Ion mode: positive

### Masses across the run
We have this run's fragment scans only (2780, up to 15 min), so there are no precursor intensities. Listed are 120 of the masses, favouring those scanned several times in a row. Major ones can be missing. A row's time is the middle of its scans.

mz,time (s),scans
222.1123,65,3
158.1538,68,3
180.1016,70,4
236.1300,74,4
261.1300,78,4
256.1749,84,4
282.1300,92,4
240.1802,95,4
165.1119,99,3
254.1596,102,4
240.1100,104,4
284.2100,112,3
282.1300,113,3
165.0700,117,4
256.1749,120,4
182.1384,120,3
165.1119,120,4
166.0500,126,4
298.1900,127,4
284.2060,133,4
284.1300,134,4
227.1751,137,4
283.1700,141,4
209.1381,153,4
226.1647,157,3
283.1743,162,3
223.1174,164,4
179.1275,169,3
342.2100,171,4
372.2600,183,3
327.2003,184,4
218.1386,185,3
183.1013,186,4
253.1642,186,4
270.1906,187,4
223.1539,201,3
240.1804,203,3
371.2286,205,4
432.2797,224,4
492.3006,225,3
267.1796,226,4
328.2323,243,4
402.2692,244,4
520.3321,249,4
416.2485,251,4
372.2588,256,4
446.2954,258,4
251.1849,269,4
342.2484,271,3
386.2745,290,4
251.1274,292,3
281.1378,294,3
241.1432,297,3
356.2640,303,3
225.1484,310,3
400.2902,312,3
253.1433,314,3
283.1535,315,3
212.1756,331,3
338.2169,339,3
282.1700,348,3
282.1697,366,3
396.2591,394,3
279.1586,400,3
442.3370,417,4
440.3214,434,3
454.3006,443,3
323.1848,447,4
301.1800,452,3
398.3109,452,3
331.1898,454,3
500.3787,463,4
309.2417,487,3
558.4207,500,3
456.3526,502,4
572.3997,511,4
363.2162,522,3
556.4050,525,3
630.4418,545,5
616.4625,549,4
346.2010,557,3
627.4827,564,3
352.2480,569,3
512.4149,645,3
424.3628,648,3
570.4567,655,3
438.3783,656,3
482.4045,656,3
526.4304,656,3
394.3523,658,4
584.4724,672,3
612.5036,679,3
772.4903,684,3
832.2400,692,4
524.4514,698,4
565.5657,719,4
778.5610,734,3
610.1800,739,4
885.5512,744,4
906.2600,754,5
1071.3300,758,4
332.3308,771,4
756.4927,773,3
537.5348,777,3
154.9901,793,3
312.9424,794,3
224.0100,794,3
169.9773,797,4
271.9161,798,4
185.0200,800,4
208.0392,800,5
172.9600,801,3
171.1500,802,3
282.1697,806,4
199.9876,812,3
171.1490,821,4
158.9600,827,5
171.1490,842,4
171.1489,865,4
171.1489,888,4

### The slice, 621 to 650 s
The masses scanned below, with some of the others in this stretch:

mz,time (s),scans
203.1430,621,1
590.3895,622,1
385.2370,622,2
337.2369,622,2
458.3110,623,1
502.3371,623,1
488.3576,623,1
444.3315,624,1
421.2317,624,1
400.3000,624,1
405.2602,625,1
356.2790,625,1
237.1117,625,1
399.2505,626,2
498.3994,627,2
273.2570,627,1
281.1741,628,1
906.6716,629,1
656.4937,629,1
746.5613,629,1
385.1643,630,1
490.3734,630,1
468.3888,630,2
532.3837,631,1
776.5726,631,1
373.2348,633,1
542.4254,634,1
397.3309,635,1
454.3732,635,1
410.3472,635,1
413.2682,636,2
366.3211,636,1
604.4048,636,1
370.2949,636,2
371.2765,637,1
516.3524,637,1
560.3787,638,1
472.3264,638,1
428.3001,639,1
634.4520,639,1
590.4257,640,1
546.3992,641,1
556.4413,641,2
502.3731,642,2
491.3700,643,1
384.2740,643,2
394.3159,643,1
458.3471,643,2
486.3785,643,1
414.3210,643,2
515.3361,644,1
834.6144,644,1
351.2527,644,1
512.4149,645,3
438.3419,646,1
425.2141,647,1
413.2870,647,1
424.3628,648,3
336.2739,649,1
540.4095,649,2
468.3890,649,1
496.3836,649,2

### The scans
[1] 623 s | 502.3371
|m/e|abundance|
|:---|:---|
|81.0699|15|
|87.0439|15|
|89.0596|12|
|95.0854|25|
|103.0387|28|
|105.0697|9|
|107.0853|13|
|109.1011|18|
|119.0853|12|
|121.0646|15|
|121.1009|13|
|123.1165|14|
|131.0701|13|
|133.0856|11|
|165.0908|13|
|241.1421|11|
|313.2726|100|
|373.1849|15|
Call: Tentatively CC(C)(C)CC(C)(C)c1ccc(OCCOCCOCCOCCOCCOCC(=O)O)cc1 (C26H44O8, [M+NH4]+). A better scan would help confirm this.
Assigned peaks:
  m/z 81.0699 C6H9+
  m/z 87.0439 C4H7O2+
  m/z 89.0596 C4H9O2+
  m/z 95.0854 C7H11+
  m/z 103.0387 C4H7O3+
  m/z 105.0697 C8H9+
  m/z 107.0853 C8H11+
  m/z 109.1011 C8H13+
  m/z 119.0853 C9H11+
  m/z 121.0646 C8H9O+
  m/z 123.1165 C9H15+
  m/z 131.0701 C6H11O3+
  m/z 165.0908 C10H13O2+
  m/z 241.1421 C13H21O4+
  m/z 313.2726 C19H37O3+
  m/z 373.1849 C18H29O8+
Structure candidates for C26H44O8 [M+NH4]+, most likely first:
  CC(C)(C)CC(C)(C)c1ccc(OCCOCCOCCOCCOCCOCC(=O)O)cc1, p=52%
  CCCCCCCCc1ccc(OCCOCCOCCOCCOCCOCC(=O)O)cc1, p=9%
  CCCCCC(C)(C)c1ccc(OCCOCCOCCOCCOCCOCC(=O)O)cc1, p=3%
  none of these, p=36%

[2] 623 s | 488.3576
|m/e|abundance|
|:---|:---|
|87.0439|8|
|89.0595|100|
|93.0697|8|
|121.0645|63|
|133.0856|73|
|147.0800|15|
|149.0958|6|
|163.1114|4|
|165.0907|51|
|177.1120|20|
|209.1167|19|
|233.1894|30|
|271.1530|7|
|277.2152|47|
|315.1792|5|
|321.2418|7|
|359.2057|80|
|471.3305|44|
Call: [M+NH4]+ of C26H46O7, probably CC(C)(C)CC(C)(C)c1ccc(OCCOCCOCCOCCOCCOCCO)cc1. Class: Benzene and substituted derivatives.
Assigned peaks:
  m/z 87.0439 C4H7O2+
  m/z 93.0697 C7H9+
  m/z 121.0645 C8H9O+
  m/z 147.0800 C10H11O+
  m/z 149.0958 C10H13O+
  m/z 165.0907 C10H13O2+
  m/z 209.1167 C12H17O3+
  m/z 233.1894 C16H25O+ (piece *CCOc1ccc(C(C)(C)CC(C)(C)C)cc1)
  m/z 271.1530 C14H23O5+
  m/z 315.1792 C16H27O6+
  m/z 359.2057 C18H31O7+ (piece *c1ccc(OCCOCCOCCOCCOCCOCCO)cc1)
  m/z 471.3305 C26H47O7+ (NH3 lost)
Structure candidates for C26H46O7 [M+NH4]+, most likely first:
  CC(C)(C)CC(C)(C)c1ccc(OCCOCCOCCOCCOCCOCCO)cc1, p=78%
  none of these, p=22%

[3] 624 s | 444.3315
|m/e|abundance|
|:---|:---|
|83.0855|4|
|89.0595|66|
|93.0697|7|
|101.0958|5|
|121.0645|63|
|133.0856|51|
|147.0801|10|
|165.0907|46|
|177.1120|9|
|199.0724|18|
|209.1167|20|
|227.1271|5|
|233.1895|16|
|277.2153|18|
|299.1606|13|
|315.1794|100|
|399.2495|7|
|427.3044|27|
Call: [M+NH4]+ of C24H42O6, probably CC(C)(C)CC(C)(C)c1ccc(OCCOCCOCCOCCOCCO)cc1. Class: Benzene and substituted derivatives.
Assigned peaks:
  m/z 83.0855 C6H11+
  m/z 93.0697 C7H9+
  m/z 101.0958 C6H13O+
  m/z 121.0645 C8H9O+
  m/z 147.0801 C10H11O+
  m/z 165.0907 C10H13O2+
  m/z 209.1167 C12H17O3+
  m/z 227.1271 C12H19O4+
  m/z 233.1895 C16H25O+ (piece *CCOc1ccc(C(C)(C)CC(C)(C)C)cc1)
  m/z 315.1794 C16H27O6+ (piece *c1ccc(OCCOCCOCCOCCOCCO)cc1)
  m/z 427.3044 C24H43O6+ (NH3 lost)
Structure candidates for C24H42O6 [M+NH4]+, most likely first:
  CC(C)(C)CC(C)(C)c1ccc(OCCOCCOCCOCCOCCO)cc1, p=76%
  none of these, p=24%

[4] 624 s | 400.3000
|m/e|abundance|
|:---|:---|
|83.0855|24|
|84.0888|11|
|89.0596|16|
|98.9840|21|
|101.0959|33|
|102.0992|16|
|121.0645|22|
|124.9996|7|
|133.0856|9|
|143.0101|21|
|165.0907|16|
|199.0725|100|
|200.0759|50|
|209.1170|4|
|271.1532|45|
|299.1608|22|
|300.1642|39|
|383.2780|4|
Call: Small ions: 165.0907 C10H13O2+, 121.0645 C8H9O+, 101.0959 C6H13O+, 89.0596 C4H9O2+, 83.0855 C6H11+. Commonly read as 89.0596 (polyethylene glycol unit), though other structures fit. No confident formula. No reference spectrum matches.

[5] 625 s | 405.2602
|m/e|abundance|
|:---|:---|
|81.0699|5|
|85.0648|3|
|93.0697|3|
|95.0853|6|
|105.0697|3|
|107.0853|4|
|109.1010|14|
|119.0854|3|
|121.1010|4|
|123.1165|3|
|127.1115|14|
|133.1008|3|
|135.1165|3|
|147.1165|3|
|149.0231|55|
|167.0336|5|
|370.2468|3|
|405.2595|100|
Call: Likely formula C22H38O5 ([M+Na]+, ion C22H38NaO5+). A better scan would help confirm this.
Assigned peaks:
  m/z 81.0699 C6H9+
  m/z 85.0648 C5H9O+
  m/z 93.0697 C7H9+
  m/z 95.0853 C7H11+
  m/z 105.0697 C8H9+
  m/z 107.0853 C8H11+
  m/z 109.1010 C8H13+
  m/z 119.0854 C9H11+
  m/z 123.1165 C9H15+
  m/z 127.1115 C8H15O+
  m/z 135.1165 C10H15+
  m/z 149.0231 C8H5O3+
  m/z 167.0336 C8H7O4+
  m/z 405.2595 C22H38NaO5+ (precursor)

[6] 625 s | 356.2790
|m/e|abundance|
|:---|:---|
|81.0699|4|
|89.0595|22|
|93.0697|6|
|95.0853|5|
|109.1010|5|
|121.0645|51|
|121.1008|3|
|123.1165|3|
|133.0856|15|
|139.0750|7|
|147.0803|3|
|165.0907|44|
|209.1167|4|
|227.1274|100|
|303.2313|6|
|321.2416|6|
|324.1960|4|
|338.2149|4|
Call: Tentatively CC(C)(C)CC(C)(C)c1ccc(OCCOCCOCCO)cc1 (C20H34O4, [M+NH4]+).
Assigned peaks:
  m/z 81.0699 C6H9+
  m/z 93.0697 C7H9+
  m/z 95.0853 C7H11+
  m/z 109.1010 C8H13+
  m/z 121.0645 C8H9O+
  m/z 139.0750 C8H11O2+
  m/z 165.0907 C10H13O2+
  m/z 227.1274 C12H19O4+
  m/z 303.2313 C20H31O2+ (2 H2O + NH3 lost)
  m/z 321.2416 C20H33O3+ (H2O + NH3 lost)
Structure candidates for C20H34O4 [M+NH4]+, most likely first:
  CC(C)(C)CC(C)(C)c1ccc(OCCOCCOCCO)cc1, p=61%
  CCCCCC(C)(C)c1ccc(OCCOCCOCCO)cc1, p=6%
  none of these, p=33%

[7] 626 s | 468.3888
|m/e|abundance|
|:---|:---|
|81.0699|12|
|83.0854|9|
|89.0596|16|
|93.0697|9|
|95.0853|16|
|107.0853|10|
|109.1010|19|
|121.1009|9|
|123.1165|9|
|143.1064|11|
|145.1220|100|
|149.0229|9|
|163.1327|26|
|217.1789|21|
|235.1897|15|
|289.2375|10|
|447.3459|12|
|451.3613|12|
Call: Likely formula C24H50O7 ([M+NH4]+, ion C24H54NO7+).
Assigned peaks:
  m/z 81.0699 C6H9+
  m/z 83.0854 C6H11+
  m/z 93.0697 C7H9+
  m/z 95.0853 C7H11+
  m/z 107.0853 C8H11+
  m/z 109.1010 C8H13+
  m/z 123.1165 C9H15+
  m/z 143.1064 C8H15O2+
  m/z 145.1220 C8H17O2+
  m/z 163.1327 C8H19O3+
  m/z 217.1789 C12H25O3+
  m/z 235.1897 C12H27O4+
  m/z 451.3613 C24H51O7+ (NH3 lost)
Structure candidates for C24H50O7 [M+NH4]+, most likely first:
  OCCCCOCCCCOCCCCOCCCCOCCCCOCCCCO, p=28%
  none of these, p=72%

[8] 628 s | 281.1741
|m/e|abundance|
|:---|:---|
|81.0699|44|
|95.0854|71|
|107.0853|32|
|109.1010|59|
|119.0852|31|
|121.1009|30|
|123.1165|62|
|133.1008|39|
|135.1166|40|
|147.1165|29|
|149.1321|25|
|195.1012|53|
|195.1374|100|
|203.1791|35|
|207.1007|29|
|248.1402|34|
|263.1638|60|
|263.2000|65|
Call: Likely formula C16H24O4 ([M+H]+, ion C16H25O4+).
Assigned peaks:
  m/z 81.0699 C6H9+
  m/z 95.0854 C7H11+
  m/z 107.0853 C8H11+
  m/z 109.1010 C8H13+
  m/z 119.0852 C9H11+
  m/z 123.1165 C9H15+
  m/z 135.1166 C10H15+
  m/z 149.1321 C11H17+
  m/z 195.1012 C11H15O3+ (C5H10O lost)
  m/z 195.1374 C12H19O2+ (C4H6O2 lost)
  m/z 203.1791 C15H23+ (CH2O4 lost)
  m/z 207.1007 C12H15O3+ (C4H10O lost)
  m/z 248.1402 C15H20O3+•
  m/z 263.1638 C16H23O3+ (H2O lost)

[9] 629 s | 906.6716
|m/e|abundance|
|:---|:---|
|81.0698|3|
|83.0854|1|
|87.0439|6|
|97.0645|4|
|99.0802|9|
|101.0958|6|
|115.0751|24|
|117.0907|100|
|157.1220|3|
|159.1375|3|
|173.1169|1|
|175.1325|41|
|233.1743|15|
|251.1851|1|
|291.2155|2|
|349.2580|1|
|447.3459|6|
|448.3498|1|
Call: [M+NH4]+ of C45H92O16, probably CC(O)COC(C)COC(C)COC(C)COC(C)COC(C)COC(C)COC(C)COC(C)COC(C)COC(C)COC(C)COC(C)COC(C)COC(C)CO. Class: Organooxygen compounds.
Assigned peaks:
  m/z 87.0439 C4H7O2+
  m/z 97.0645 C6H9O+
  m/z 99.0802 C6H11O+
  m/z 101.0958 C6H13O+
  m/z 115.0751 C6H11O2+
  m/z 117.0907 C6H13O2+
  m/z 175.1325 C9H19O3+
  m/z 233.1743 C12H25O4+
  m/z 447.3459 C28H47O4+
Structure candidates for C45H92O16 [M+NH4]+, most likely first:
  CC(O)COC(C)COC(C)COC(C)COC(C)COC(C)COC(C)COC(C)COC(C)COC(C)COC(C)COC(C)COC(C)COC(C)COC(C)CO, p=77%
  none of these, p=23%

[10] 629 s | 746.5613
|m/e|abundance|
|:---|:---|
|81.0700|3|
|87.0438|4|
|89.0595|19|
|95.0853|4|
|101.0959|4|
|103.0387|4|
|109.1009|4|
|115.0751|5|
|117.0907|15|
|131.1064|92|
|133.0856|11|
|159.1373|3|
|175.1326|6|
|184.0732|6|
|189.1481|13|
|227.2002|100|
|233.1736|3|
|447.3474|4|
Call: Tentative composition C37H80NO13+. This spectrum alone may not be enough to confirm it.
Assigned peaks:
  m/z 89.0595 C4H9O2+
  m/z 101.0959 C6H13O+
  m/z 103.0387 C4H7O3+
  m/z 115.0751 C6H11O2+
  m/z 117.0907 C6H13O2+
  m/z 131.1064 C7H15O2+
  m/z 175.1326 C9H19O3+
  m/z 189.1481 C10H21O3+
  m/z 227.2002 C14H27O2+
Structure candidates for C37H76O13 [M+NH4]+, most likely first:
  CCCCCCCCCCCCCOCCOCCOCCOCCOCCOCCOCCOCCOCCOCCOCCOCCO, p=20%
  none of these, p=80%

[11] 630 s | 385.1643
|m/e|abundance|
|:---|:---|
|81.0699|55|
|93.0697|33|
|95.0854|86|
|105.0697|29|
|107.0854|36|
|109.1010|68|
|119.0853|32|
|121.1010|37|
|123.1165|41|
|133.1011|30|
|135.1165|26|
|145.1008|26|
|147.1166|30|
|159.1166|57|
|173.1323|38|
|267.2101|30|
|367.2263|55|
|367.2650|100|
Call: Small ions: 173.1323 C13H17+, 135.1165 C10H15+, 123.1165 C9H15+, 119.0853 C9H11+, 109.1010 C8H13+, 107.0854 C8H11+, 105.0697 C8H9+, 95.0854 C7H11+, 93.0697 C7H9+, 81.0699 C6H9+. No confident formula. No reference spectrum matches.

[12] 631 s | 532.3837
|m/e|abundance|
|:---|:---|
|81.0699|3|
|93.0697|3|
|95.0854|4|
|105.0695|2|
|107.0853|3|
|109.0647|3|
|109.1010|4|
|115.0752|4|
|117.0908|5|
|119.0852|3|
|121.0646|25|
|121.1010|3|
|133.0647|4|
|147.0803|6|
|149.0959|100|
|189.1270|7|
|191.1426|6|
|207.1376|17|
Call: Likely formula C28H50O8 ([M+NH4]+, ion C28H54NO8+). A better scan would help confirm this.
Assigned peaks:
  m/z 117.0908 C6H13O2+
  m/z 121.0646 C8H9O+
  m/z 147.0803 C10H11O+
  m/z 149.0959 C10H13O+
  m/z 189.1270 C13H17O+
  m/z 191.1426 C13H19O+
  m/z 207.1376 C13H19O2+
Structure candidates for C28H50O8 [M+NH4]+, most likely first:
  CC(C)(C)CC(C)(C)c1ccc(OCCOCCOCCOCCOCCOCCOCCO)cc1, p=28%
  none of these, p=72%

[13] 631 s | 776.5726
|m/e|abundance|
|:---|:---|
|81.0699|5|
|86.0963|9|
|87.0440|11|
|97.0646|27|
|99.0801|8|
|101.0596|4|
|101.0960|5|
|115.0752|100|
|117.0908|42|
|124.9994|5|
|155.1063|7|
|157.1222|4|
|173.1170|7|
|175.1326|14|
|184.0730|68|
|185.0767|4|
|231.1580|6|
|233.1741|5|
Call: Small ions: 173.1170 C9H17O3+, 155.1063 C9H15O2+, 117.0908 C6H13O2+, 115.0752 C6H11O2+, 99.0801 C6H11O+, 97.0646 C6H9O+, 87.0440 C4H7O2+, 86.0963 C5H12N+. No confident formula. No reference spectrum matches.

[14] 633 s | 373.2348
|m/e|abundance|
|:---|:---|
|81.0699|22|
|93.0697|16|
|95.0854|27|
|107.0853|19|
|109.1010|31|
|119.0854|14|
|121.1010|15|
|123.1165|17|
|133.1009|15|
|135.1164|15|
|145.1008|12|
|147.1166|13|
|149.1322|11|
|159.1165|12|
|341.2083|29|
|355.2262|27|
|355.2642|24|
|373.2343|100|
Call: Likely formula C21H34O4 ([M+Na]+, ion C21H34NaO4+). A better scan would help confirm this.
Assigned peaks:
  m/z 81.0699 C6H9+
  m/z 93.0697 C7H9+
  m/z 95.0854 C7H11+
  m/z 107.0853 C8H11+
  m/z 109.1010 C8H13+
  m/z 119.0854 C9H11+
  m/z 123.1165 C9H15+
  m/z 135.1164 C10H15+
  m/z 149.1322 C11H17+
  m/z 341.2083 C20H30NaO3+ (CH4O lost)
  m/z 373.2343 C21H34NaO4+ (precursor)

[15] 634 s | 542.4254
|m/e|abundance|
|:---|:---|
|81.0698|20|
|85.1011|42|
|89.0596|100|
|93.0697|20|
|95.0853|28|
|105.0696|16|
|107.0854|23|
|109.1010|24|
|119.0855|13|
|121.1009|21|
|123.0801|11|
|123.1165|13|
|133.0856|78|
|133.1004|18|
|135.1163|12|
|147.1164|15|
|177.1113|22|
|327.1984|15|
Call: Likely formula C27H56O9 ([M+NH4]+, ion C27H60NO9+). Class: Organooxygen compounds. A better scan would help confirm this.
Assigned peaks:
  m/z 81.0698 C6H9+
  m/z 85.1011 C6H13+
  m/z 89.0596 C4H9O2+
  m/z 93.0697 C7H9+
  m/z 95.0853 C7H11+
  m/z 105.0696 C8H9+
  m/z 107.0854 C8H11+
  m/z 109.1010 C8H13+
  m/z 119.0855 C9H11+
  m/z 123.0801 C8H11O+
  m/z 123.1165 C9H15+
  m/z 135.1163 C10H15+
  m/z 177.1113 C8H17O4+

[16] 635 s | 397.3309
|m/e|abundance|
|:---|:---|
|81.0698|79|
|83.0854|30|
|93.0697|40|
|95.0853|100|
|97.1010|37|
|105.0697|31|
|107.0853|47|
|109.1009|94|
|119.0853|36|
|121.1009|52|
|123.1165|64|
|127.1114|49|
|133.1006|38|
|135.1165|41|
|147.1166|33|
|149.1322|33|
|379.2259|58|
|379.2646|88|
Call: Likely formula C24H44O4 ([M+H]+, ion C24H45O4+).
Assigned peaks:
  m/z 81.0698 C6H9+
  m/z 83.0854 C6H11+
  m/z 93.0697 C7H9+
  m/z 95.0853 C7H11+
  m/z 97.1010 C7H13+
  m/z 105.0697 C8H9+
  m/z 107.0853 C8H11+
  m/z 109.1009 C8H13+
  m/z 119.0853 C9H11+
  m/z 123.1165 C9H15+
  m/z 127.1114 C8H15O+
  m/z 135.1165 C10H15+
  m/z 149.1322 C11H17+

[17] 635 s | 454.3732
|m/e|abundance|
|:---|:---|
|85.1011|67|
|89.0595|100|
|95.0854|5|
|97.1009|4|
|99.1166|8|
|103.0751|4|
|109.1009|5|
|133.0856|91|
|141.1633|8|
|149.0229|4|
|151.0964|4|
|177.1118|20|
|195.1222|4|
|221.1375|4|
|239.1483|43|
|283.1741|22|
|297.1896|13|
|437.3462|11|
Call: Likely formula C23H48O7 ([M+NH4]+, ion C23H52NO7+). Class: Organooxygen compounds.
Assigned peaks:
  m/z 85.1011 C6H13+
  m/z 89.0595 C4H9O2+
  m/z 95.0854 C7H11+
  m/z 99.1166 C7H15+
  m/z 103.0751 C5H11O2+
  m/z 109.1009 C8H13+
  m/z 141.1633 C10H21+
  m/z 177.1118 C8H17O4+
  m/z 221.1375 C10H21O5+
  m/z 239.1483 C10H23O6+
  m/z 283.1741 C12H27O7+
  m/z 297.1896 C13H29O7+
  m/z 437.3462 C23H49O7+ (NH3 lost)
Structure candidates for C23H48O7 [M+NH4]+, most likely first:
  CCCCCCCCCCCOCCOCCOCCOCCOCCOCCO, p=10%
  CCCCCCCCCCOCC(C)OCCOCCOCCOCCOCCO (in silico), p=10%
  none of these, p=80%

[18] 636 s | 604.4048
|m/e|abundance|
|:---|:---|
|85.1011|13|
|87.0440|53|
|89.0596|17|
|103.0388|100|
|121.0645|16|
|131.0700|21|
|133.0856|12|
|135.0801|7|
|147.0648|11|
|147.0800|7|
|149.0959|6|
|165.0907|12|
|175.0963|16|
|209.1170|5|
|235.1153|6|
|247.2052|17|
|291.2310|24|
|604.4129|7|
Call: [M+NH4]+ of C31H54O10; a weak lead is CCCCCCCCCc1ccc(OCCOCCOCCOCCOCCOCCOCCOCC(=O)O)cc1 or something close to it. Class: Phenol ethers.
Assigned peaks:
  m/z 85.1011 C6H13+
  m/z 87.0440 C4H7O2+
  m/z 89.0596 C4H9O2+
  m/z 103.0388 C4H7O3+
  m/z 121.0645 C8H9O+
  m/z 131.0700 C6H11O3+
  m/z 135.0801 C9H11O+
  m/z 147.0648 C6H11O4+
  m/z 147.0800 C10H11O+
  m/z 149.0959 C10H13O+
  m/z 165.0907 C10H13O2+
  m/z 175.0963 C8H15O4+
  m/z 209.1170 C12H17O3+
  m/z 247.2052 C17H27O+
  m/z 291.2310 C19H31O2+
Structure candidates for C31H54O10 [M+NH4]+, most likely first:
  CCCCCCCCCc1ccc(OCCOCCOCCOCCOCCOCCOCCOCC(=O)O)cc1, p=39%
  CCC(C)CCC(CC)c1ccc(OCCOCCOCCOCCOCCOCCOCCOCC(=O)O)cc1, p=5%
  CCCCCCC(C)(C)c1ccc(OCCOCCOCCOCCOCCOCCOCCOCC(=O)O)cc1 (in silico), p=3%
  none of these, p=53%

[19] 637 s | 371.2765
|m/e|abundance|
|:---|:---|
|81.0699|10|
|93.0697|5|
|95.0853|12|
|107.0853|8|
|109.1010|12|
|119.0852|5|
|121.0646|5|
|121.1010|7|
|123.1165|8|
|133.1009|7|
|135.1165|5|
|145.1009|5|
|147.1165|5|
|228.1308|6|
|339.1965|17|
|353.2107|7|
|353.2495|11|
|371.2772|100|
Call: Likely formula C19H40O5 ([M+Na]+, ion C19H40NaO5+). Class: Organooxygen compounds. Another ion of the same compound would help confirm this.
Assigned peaks:
  m/z 81.0699 C6H9+
  m/z 93.0697 C7H9+
  m/z 95.0853 C7H11+
  m/z 107.0853 C8H11+
  m/z 109.1010 C8H13+
  m/z 119.0852 C9H11+
  m/z 121.0646 C8H9O+
  m/z 123.1165 C9H15+
  m/z 135.1165 C10H15+
  m/z 371.2772 C19H40NaO5+ (precursor)

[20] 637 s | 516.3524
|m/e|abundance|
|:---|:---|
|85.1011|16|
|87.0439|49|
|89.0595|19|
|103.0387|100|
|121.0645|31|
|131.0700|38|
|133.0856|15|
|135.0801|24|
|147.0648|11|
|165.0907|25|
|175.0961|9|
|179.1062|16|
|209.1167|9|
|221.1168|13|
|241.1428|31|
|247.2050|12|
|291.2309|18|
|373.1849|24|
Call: [M+NH4]+ of C27H46O8; a weak lead is CCCCCCCCCc1ccc(OCCOCCOCCOCCOCCOCC(=O)O)cc1 or something close to it.
Assigned peaks:
  m/z 85.1011 C6H13+
  m/z 87.0439 C4H7O2+
  m/z 103.0387 C4H7O3+
  m/z 121.0645 C8H9O+
  m/z 131.0700 C6H11O3+
  m/z 135.0801 C9H11O+
  m/z 147.0648 C6H11O4+
  m/z 165.0907 C10H13O2+
  m/z 175.0961 C8H15O4+
  m/z 179.1062 C11H15O2+
  m/z 209.1167 C12H17O3+
  m/z 221.1168 C13H17O3+
  m/z 241.1428 C13H21O4+
  m/z 247.2050 C17H27O+
  m/z 291.2309 C19H31O2+
  m/z 373.1849 C18H29O8+
Structure candidates for C27H46O8 [M+NH4]+, most likely first:
  CCCCCCCCCc1ccc(OCCOCCOCCOCCOCCOCC(=O)O)cc1, p=42%
  CCC(C)CCC(CC)c1ccc(OCCOCCOCCOCCOCCOCC(=O)O)cc1, p=8%
  none of these, p=50%

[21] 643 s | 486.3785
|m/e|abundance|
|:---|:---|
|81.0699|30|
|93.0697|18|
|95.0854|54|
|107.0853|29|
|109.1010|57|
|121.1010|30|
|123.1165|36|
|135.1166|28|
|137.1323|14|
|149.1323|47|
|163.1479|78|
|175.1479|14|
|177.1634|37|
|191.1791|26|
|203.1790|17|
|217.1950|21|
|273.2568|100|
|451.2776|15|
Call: Tentative formulas, best first: C27H52NO6+ 0.68. Assuming C27H52NO6+: fragment formulas: 217.1950 C16H25+, 203.1790 C15H23+, 191.1791 C14H23+, 177.1634 C13H21+, 175.1479 C13H19+, 163.1479 C12H19+, 149.1323 C11H17+, 137.1323 C10H17+, 135.1166 C10H15+, 123.1165 C9H15+, 109.1010 C8H13+, 107.0853 C8H11+, 95.0854 C7H11+, 93.0697 C7H9+, 81.0699 C6H9+. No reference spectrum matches.

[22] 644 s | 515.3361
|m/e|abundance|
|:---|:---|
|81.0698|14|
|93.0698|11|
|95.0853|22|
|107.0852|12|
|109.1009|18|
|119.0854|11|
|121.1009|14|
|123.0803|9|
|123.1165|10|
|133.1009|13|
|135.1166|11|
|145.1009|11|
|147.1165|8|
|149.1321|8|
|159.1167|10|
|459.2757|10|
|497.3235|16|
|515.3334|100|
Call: Composition C31H47O6+; not identified further. A better scan would help confirm this.
Assigned peaks:
  m/z 81.0698 C6H9+
  m/z 93.0698 C7H9+
  m/z 95.0853 C7H11+
  m/z 107.0852 C8H11+
  m/z 109.1009 C8H13+
  m/z 119.0854 C9H11+
  m/z 123.0803 C8H11O+
  m/z 123.1165 C9H15+
  m/z 135.1166 C10H15+
  m/z 149.1321 C11H17+
  m/z 497.3235 C31H45O5+ (H2O lost)
  m/z 515.3334 C31H47O6+ (precursor)

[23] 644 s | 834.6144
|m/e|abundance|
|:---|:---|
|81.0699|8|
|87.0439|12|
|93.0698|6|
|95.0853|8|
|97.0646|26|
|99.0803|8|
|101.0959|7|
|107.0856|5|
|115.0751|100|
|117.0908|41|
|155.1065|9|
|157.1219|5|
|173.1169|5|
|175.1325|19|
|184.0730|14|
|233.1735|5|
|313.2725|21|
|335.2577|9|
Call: Small ions: 173.1169 C9H17O3+, 157.1219 C9H17O2+, 155.1065 C9H15O2+, 117.0908 C6H13O2+, 115.0751 C6H11O2+, 107.0856 C8H11+, 101.0959 C6H13O+, 99.0803 C6H11O+, 97.0646 C6H9O+, 95.0853 C7H11+, 93.0698 C7H9+, 87.0439 C4H7O2+, 81.0699 C6H9+. No confident formula. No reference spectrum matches.

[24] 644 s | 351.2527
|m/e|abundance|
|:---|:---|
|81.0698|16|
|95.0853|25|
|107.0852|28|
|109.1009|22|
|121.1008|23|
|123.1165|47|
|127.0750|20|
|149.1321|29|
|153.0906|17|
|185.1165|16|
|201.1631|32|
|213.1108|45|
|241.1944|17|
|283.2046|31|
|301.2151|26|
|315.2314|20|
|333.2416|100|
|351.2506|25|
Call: Likely formula C21H34O4 ([M+H]+, ion C21H35O4+). Class: Prenol lipids.
Assigned peaks:
  m/z 81.0698 C6H9+
  m/z 95.0853 C7H11+
  m/z 107.0852 C8H11+
  m/z 109.1009 C8H13+
  m/z 123.1165 C9H15+
  m/z 127.0750 C7H11O2+
  m/z 149.1321 C11H17+
  m/z 153.0906 C9H13O2+
  m/z 185.1165 C10H17O3+
  m/z 201.1631 C15H21+
  m/z 213.1108 C11H17O4+
  m/z 241.1944 C18H25+
  m/z 283.2046 C20H27O+
  m/z 301.2151 C20H29O2+
  m/z 315.2314 C21H31O2+ (2 H2O lost)
  m/z 333.2416 C21H33O3+ (H2O lost)
  m/z 351.2506 C21H35O4+ (precursor)

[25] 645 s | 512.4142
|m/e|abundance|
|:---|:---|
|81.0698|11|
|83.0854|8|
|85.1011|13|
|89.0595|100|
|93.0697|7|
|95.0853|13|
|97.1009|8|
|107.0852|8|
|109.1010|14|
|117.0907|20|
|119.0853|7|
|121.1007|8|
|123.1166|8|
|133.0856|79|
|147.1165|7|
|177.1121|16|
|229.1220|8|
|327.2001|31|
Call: Tentative composition C26H58NO8+.
Assigned peaks:
  m/z 81.0698 C6H9+
  m/z 83.0854 C6H11+
  m/z 85.1011 C6H13+
  m/z 89.0595 C4H9O2+
  m/z 93.0697 C7H9+
  m/z 95.0853 C7H11+
  m/z 97.1009 C7H13+
  m/z 107.0852 C8H11+
  m/z 109.1010 C8H13+
  m/z 117.0907 C6H13O2+
  m/z 119.0853 C9H11+
  m/z 123.1166 C9H15+
  m/z 177.1121 C8H17O4+
  m/z 327.2001 C14H31O8+
Structure candidates for C26H54O8 [M+NH4]+, most likely first:
  Dodecylheptaglycol, CCCCCCCCCCCCOCCOCCOCCOCCOCCOCCOCCO, p=19%
  none of these, p=81%

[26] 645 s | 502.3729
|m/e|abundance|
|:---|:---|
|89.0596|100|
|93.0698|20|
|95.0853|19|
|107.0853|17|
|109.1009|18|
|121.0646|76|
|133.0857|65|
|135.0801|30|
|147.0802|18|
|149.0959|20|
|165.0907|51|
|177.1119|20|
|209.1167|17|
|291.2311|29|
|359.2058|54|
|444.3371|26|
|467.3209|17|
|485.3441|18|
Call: Likely formula C27H48O7 ([M+NH4]+, ion C27H52NO7+). Class: Benzene and substituted derivatives.
Assigned peaks:
  m/z 93.0698 C7H9+
  m/z 95.0853 C7H11+
  m/z 107.0853 C8H11+
  m/z 109.1009 C8H13+
  m/z 121.0646 C8H9O+
  m/z 135.0801 C9H11O+
  m/z 147.0802 C10H11O+
  m/z 149.0959 C10H13O+
  m/z 165.0907 C10H13O2+
  m/z 209.1167 C12H17O3+
  m/z 359.2058 C18H31O7+
Structure candidates for C27H48O7 [M+NH4]+, most likely first:
  CCCCCCC(C)(C)c1ccc(OCCOCCOCCOCCOCCOCCO)cc1, p=21%
  CCCCCCCCCc1ccc(OCCOCCOCCOCCOCCOCCO)cc1, p=14%
  none of these, p=65%

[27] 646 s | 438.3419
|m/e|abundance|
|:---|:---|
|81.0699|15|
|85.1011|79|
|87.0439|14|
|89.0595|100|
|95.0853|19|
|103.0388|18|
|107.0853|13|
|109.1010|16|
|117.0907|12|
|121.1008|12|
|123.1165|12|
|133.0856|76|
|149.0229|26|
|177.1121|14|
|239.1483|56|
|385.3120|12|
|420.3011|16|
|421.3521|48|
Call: Likely formula C22H44O7 ([M+NH4]+, ion C22H48NO7+).
Assigned peaks:
  m/z 81.0699 C6H9+
  m/z 85.1011 C6H13+
  m/z 87.0439 C4H7O2+
  m/z 89.0595 C4H9O2+
  m/z 95.0853 C7H11+
  m/z 103.0388 C4H7O3+
  m/z 107.0853 C8H11+
  m/z 109.1010 C8H13+
  m/z 117.0907 C6H13O2+
  m/z 123.1165 C9H15+
  m/z 177.1121 C8H17O4+
  m/z 239.1483 C10H23O6+

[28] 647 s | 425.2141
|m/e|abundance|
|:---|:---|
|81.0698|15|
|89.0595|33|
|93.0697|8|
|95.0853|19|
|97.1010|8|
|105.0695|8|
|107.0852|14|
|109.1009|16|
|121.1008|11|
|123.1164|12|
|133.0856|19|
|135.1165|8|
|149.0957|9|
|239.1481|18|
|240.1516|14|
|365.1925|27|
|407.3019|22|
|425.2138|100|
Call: Likely formula C20H34O8 ([M+Na]+, ion C20H34NaO8+). A better scan would help confirm this.
Assigned peaks:
  m/z 81.0698 C6H9+
  m/z 89.0595 C4H9O2+
  m/z 93.0697 C7H9+
  m/z 95.0853 C7H11+
  m/z 97.1010 C7H13+
  m/z 105.0695 C8H9+
  m/z 107.0852 C8H11+
  m/z 109.1009 C8H13+
  m/z 123.1164 C9H15+
  m/z 135.1165 C10H15+
  m/z 149.0957 C10H13O+
  m/z 239.1481 C10H23O6+
  m/z 365.1925 C18H30NaO6+ (C2H4O2 lost)
  m/z 425.2138 C20H34NaO8+ (precursor)

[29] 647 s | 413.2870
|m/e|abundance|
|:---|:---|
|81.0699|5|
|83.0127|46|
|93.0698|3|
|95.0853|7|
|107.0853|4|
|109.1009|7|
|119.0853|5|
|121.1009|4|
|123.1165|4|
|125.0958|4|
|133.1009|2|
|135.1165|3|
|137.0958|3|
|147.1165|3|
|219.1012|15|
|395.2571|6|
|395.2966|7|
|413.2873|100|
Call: Small ions: 137.0958 C9H13O+, 135.1165 C10H15+, 125.0958 C8H13O+, 123.1165 C9H15+, 119.0853 C9H11+, 109.1009 C8H13+, 107.0853 C8H11+, 95.0853 C7H11+, 93.0698 C7H9+, 83.0127 C4H3O2+, 81.0699 C6H9+. No confident formula. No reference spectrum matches.

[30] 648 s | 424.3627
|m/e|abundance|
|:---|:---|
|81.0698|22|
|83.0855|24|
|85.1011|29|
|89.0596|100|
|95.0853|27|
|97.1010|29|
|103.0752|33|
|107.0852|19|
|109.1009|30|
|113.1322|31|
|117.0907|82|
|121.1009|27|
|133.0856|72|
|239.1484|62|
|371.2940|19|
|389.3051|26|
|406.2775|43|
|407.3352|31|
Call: Likely Laureth-5, CCCCCCCCCCCCOCCOCCOCCOCCOCCO or a close isomer (C22H46O6, [M+NH4]+). Class: Organooxygen compounds.
Assigned peaks:
  m/z 81.0698 C6H9+
  m/z 83.0855 C6H11+
  m/z 85.1011 C6H13+
  m/z 95.0853 C7H11+
  m/z 97.1010 C7H13+
  m/z 103.0752 C5H11O2+
  m/z 107.0852 C8H11+
  m/z 109.1009 C8H13+
  m/z 113.1322 C8H17+
  m/z 117.0907 C6H13O2+
  m/z 239.1484 C10H23O6+
  m/z 407.3352 C22H47O6+ (NH3 lost)
Structure candidates for C22H46O6 [M+NH4]+, most likely first:
  Laureth-5, CCCCCCCCCCCCOCCOCCOCCOCCOCCO, p=23%
  none of these, p=77%

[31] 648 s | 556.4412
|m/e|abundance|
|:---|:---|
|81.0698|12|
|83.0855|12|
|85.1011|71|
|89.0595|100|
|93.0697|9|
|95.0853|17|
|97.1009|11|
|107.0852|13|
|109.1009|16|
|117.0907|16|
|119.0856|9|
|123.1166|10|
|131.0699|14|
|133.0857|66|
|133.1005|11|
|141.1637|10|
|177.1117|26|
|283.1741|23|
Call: [M+NH4]+ of C28H58O9; a weak lead is Octaethylene glycol monododecyl ether, CCCCCCCCCCCCOCCOCCOCCOCCOCCOCCOCCOCCO or something close to it. Class: Organooxygen compounds.
Assigned peaks:
  m/z 81.0698 C6H9+
  m/z 83.0855 C6H11+
  m/z 85.1011 C6H13+
  m/z 89.0595 C4H9O2+
  m/z 93.0697 C7H9+
  m/z 95.0853 C7H11+
  m/z 97.1009 C7H13+
  m/z 107.0852 C8H11+
  m/z 109.1009 C8H13+
  m/z 117.0907 C6H13O2+
  m/z 119.0856 C9H11+
  m/z 123.1166 C9H15+
  m/z 131.0699 C6H11O3+
  m/z 141.1637 C10H21+
  m/z 177.1117 C8H17O4+
  m/z 283.1741 C12H27O7+

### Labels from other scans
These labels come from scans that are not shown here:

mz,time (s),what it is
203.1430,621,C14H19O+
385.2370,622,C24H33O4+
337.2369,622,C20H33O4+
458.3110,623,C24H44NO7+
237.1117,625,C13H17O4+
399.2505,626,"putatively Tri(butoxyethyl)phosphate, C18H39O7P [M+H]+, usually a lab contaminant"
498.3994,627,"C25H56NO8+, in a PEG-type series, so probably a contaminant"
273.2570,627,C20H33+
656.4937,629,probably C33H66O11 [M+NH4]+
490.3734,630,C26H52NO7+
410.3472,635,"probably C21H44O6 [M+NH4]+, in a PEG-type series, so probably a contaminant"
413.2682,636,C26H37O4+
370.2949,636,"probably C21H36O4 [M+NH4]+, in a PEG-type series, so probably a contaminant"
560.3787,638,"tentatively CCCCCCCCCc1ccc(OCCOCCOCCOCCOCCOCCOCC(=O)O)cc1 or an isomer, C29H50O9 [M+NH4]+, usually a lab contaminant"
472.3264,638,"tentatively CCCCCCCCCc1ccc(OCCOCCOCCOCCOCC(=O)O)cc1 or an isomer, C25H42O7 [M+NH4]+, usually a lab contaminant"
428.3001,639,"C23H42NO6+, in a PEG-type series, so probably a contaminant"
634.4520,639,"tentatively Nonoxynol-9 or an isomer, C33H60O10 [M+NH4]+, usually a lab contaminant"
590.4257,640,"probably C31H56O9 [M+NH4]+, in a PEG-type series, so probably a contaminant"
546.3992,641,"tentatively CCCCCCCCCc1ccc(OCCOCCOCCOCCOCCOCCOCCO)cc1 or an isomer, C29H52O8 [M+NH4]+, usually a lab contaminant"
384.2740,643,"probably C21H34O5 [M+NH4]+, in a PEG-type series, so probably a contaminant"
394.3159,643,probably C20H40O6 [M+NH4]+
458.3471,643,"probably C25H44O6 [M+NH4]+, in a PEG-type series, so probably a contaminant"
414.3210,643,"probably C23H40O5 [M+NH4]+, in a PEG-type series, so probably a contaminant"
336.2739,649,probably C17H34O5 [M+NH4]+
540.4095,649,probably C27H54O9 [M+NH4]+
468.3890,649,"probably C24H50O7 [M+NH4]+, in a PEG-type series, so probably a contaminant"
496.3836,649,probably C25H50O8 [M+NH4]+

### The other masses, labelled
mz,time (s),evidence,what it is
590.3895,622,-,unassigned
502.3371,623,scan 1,"tentatively CC(C)(C)CC(C)(C)c1ccc(OCCOCCOCCOCCOCCOCC(=O)O)cc1, C26H44O8 [M+NH4]+, usually a lab contaminant"
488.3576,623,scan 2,"likely CC(C)(C)CC(C)(C)c1ccc(OCCOCCOCCOCCOCCOCCO)cc1, C26H46O7 [M+NH4]+, usually a lab contaminant"
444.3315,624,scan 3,"likely CC(C)(C)CC(C)(C)c1ccc(OCCOCCOCCOCCOCCO)cc1, C24H42O6 [M+NH4]+, usually a lab contaminant"
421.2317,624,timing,"probably [M+Na]+ of the molecule that gives 399.2505 (putatively Tri(butoxyethyl)phosphate), usually a lab contaminant"
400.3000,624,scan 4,unassigned
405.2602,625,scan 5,probably C22H38O5 [M+Na]+
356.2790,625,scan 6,"tentatively CC(C)(C)CC(C)(C)c1ccc(OCCOCCOCCO)cc1, C20H34O4 [M+NH4]+, usually a lab contaminant"
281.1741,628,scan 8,probably C16H24O4 [M+H]+
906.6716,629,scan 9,"likely CC(O)COC(C)COC(C)COC(C)COC(C)COC(C)COC(C)COC(C)COC(C)COC(C)COC(C)COC(C)COC(C)COC(C)COC(C)CO, C45H92O16 [M+NH4]+, usually a lab contaminant"
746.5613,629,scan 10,tentatively C37H80NO13+
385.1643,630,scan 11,unassigned
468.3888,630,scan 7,"probably C24H50O7 [M+NH4]+, in a PEG-type series, so probably a contaminant"
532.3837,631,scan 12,"probably C28H50O8 [M+NH4]+, in a PEG-type series, so probably a contaminant"
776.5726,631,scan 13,unassigned
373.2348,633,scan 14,probably C21H34O4 [M+Na]+
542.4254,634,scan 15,"probably C27H56O9 [M+NH4]+, in a PEG-type series, so probably a contaminant"
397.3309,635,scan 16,probably C24H44O4 [M+H]+
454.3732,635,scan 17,"probably C23H48O7 [M+NH4]+, in a PEG-type series, so probably a contaminant"
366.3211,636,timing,probably [M+NH4]+ of the molecule that gives 371.2765 (C19H40O5)
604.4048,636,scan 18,"tentatively CCCCCCCCCc1ccc(OCCOCCOCCOCCOCCOCCOCCOCC(=O)O)cc1 or an isomer, C31H54O10 [M+NH4]+, usually a lab contaminant"
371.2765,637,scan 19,probably C19H40O5 [M+Na]+
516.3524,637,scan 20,"tentatively CCCCCCCCCc1ccc(OCCOCCOCCOCCOCCOCC(=O)O)cc1 or an isomer, C27H46O8 [M+NH4]+, usually a lab contaminant"
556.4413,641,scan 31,"tentatively Octaethylene glycol monododecyl ether or an isomer, C28H58O9 [M+NH4]+, usually a lab contaminant"
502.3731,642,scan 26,"probably C27H48O7 [M+NH4]+, in a PEG-type series, so probably a contaminant"
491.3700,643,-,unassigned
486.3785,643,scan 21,unassigned
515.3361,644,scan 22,probably C31H47O6+
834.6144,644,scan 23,unassigned
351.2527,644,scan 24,probably C21H34O4 [M+H]+
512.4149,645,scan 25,"tentatively C26H58NO8+, in a PEG-type series, so probably a contaminant"
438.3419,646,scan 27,probably C22H44O7 [M+NH4]+
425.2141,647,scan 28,probably C20H34O8 [M+Na]+
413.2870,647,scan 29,unassigned
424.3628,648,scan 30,"likely Laureth-5 or an isomer, C22H46O6 [M+NH4]+, usually a lab contaminant"

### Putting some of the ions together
- At 626 s, 2 masses probably come from one molecule, putatively Tri(butoxyethyl)phosphate (C18H39O7P), usually a lab contaminant: 399.2505 [M+H]+ and 421.2317 [M+Na]+.
- At 637 s, 2 masses probably come from one molecule, C19H40O5: 371.2765 [M+Na]+ and 366.3211 [M+NH4]+.